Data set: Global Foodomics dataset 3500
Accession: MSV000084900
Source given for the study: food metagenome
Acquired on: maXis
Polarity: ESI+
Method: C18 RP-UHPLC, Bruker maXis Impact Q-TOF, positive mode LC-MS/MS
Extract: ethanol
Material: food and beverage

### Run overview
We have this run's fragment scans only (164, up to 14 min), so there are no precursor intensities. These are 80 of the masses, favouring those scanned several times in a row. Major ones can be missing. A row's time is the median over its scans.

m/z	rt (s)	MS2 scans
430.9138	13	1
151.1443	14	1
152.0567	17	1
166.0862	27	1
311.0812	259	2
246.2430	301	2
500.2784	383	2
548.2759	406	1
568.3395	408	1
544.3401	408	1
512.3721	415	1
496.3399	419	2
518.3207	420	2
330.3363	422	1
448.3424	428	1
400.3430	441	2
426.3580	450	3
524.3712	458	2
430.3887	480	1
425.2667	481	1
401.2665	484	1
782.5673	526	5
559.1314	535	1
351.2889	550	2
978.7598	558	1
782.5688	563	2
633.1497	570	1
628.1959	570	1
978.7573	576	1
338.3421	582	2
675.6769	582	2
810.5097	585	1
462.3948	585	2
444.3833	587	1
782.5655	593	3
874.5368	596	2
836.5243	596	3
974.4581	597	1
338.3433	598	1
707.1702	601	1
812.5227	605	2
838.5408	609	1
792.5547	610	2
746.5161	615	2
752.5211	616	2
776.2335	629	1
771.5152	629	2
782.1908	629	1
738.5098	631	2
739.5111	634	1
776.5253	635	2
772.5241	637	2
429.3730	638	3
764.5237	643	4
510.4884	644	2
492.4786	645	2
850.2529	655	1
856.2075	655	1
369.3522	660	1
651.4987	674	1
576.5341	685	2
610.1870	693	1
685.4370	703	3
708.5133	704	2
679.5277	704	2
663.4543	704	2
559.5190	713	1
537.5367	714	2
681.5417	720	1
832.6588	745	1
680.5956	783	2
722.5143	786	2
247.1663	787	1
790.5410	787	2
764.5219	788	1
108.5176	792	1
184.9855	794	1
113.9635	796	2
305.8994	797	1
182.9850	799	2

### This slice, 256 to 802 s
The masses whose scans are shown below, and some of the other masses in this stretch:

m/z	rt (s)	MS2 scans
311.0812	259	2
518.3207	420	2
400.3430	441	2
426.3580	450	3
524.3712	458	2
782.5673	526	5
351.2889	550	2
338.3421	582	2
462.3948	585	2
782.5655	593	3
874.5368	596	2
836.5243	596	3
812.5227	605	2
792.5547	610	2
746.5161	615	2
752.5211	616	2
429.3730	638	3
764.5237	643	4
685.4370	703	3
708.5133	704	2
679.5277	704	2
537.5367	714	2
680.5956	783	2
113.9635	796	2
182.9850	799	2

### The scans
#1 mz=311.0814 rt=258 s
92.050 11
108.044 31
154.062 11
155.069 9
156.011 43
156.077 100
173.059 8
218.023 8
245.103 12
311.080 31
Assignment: [M+H]+ of C12H14N4O4S, probably Sulfadimethoxine, COc1cc(NS(=O)(=O)c2ccc(N)cc2)nc(OC)n1. Class: Benzene and substituted derivatives.
Candidates for C12H14N4O4S [M+H]+, with the chance of each: Sulfadimethoxine, COc1cc(NS(=O)(=O)c2ccc(N)cc2)nc(OC)n1, p=0.79; sulphamoprine, COc1cc(OC)nc(NS(=O)(=O)c2ccc(N)cc2)n1, p=0.09; Sulfadoxine, COc1ncnc(NS(=O)(=O)c2ccc(N)cc2)c1OC, p=0.05; other, p=0.07
Peak assignments: 311.080: C12H15N4O4S+ (precursor); 245.103: C12H13N4O2+ (H2O2S lost); 218.023: C6H8N3O4S+ (piece *S(=O)(=O)Nc1cc(OC)nc(OC)n1); 156.077: C6H10N3O2+ (piece *Nc1cc(OC)nc(OC)n1); 156.011: C6H6NO2S+ (piece *S(=O)(=O)c1ccc(N)cc1); 154.062: C6H8N3O2+ (piece *Nc1cc(OC)nc(OC)n1); 108.044: C6H6NO+; 92.050: C6H6N+ (piece *c1ccc(N)cc1)

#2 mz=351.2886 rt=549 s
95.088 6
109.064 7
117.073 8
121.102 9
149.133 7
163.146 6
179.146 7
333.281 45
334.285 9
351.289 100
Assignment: Tentative composition C22H39O3+.

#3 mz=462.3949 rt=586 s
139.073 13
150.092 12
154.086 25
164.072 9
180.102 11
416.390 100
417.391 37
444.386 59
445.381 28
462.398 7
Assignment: Composition C29H52NO3+; not identified further. A better scan would help confirm this.
Peak assignments: 462.398: C29H52NO3+ (precursor); 416.390: C28H50NO+ (CH2O2 lost); 180.102: C10H14NO2+; 154.086: C8H12NO2+; 150.092: C9H12NO+

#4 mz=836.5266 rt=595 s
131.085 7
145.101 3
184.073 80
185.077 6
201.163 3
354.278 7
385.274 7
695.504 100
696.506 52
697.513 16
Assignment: Tentative composition C49H75NO8P+. Class: Glycerophospholipids.
Peak assignments: 695.504: C47H67O4+; 385.274: C25H37O3+; 354.278: C24H36NO+; 131.085: C10H11+

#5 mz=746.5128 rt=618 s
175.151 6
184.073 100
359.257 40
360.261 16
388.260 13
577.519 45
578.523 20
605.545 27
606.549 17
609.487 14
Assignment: Tentative composition C43H73NO7P+. Class: Glycerophospholipids. A better scan would help confirm this.
Peak assignments: 577.519: C37H69O4+; 388.260: C20H39NO4P+; 359.257: C23H35O3+

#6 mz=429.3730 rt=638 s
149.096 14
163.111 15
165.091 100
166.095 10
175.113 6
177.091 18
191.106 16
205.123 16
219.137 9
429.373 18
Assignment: Likely formula C29H48O2 ([M+H]+, ion C29H49O2+). Class: Prenol lipids.
Peak assignments: 429.373: C29H49O2+ (precursor); 219.137: C14H19O2+; 205.123: C13H17O2+; 191.106: C12H15O2+; 177.091: C11H13O2+; 165.091: C10H13O2+; 163.111: C11H15O+; 149.096: C10H13O+

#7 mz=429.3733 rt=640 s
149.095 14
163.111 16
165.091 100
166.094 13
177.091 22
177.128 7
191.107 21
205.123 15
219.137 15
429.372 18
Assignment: Likely formula C29H48O2 ([M+H]+, ion C29H49O2+). Class: Prenol lipids.
Peak assignments: 429.372: C29H49O2+ (precursor); 219.137: C14H19O2+; 205.123: C13H17O2+; 191.107: C12H15O2+; 177.128: C12H17O+; 177.091: C11H13O2+; 165.091: C10H13O2+; 163.111: C11H15O+; 149.095: C10H13O+

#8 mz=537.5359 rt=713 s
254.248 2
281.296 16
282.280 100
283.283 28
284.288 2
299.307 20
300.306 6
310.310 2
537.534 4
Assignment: Tentatively N-[2-(hexadecanoylamino)ethyl]hexadecanamide, CCCCCCCCCCCCCCCC(=O)NCCNC(=O)CCCCCCCCCCCCCCC or a related isomer (C34H68N2O2, [M+H]+). Class: Fatty Acyls.
Peak assignments: 537.534: C34H69N2O2+ (precursor); 299.307: C18H39N2O+; 282.280: C18H36NO+; 281.296: C18H37N2+

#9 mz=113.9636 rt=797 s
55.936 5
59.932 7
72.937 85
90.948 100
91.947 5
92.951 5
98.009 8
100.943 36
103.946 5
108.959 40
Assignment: Reads as inorganic or metal-containing ion.

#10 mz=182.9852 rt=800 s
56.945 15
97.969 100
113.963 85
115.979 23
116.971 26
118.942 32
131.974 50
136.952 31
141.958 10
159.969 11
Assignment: Reads as inorganic or metal-containing ion.

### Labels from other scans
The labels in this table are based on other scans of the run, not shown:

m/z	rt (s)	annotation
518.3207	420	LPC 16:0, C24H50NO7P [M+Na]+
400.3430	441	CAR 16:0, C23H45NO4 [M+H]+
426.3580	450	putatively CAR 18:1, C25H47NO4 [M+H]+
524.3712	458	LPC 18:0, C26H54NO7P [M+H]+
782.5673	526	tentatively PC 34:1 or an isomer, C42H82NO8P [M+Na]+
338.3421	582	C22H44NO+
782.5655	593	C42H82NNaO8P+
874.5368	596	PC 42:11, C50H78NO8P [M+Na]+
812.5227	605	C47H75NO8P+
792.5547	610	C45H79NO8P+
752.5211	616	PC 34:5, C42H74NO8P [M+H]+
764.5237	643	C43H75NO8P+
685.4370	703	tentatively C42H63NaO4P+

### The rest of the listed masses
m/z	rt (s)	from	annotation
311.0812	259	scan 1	likely Sulfadimethoxine, C12H14N4O4S [M+H]+, often an added standard
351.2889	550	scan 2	tentatively C22H39O3+
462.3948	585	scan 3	probably C29H52NO3+
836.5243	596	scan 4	tentatively C49H75NO8P+
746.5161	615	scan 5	tentatively C43H73NO7P+
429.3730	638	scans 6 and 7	probably C29H48O2 [M+H]+
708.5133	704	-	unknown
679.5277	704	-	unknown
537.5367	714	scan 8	tentatively N-[2-(hexadecanoylamino)ethyl]hexadecanamide or an isomer, C34H68N2O2 [M+H]+, usually a lab contaminant
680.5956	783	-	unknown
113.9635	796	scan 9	probably an inorganic or metal-containing ion
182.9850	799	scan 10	probably an inorganic or metal-containing ion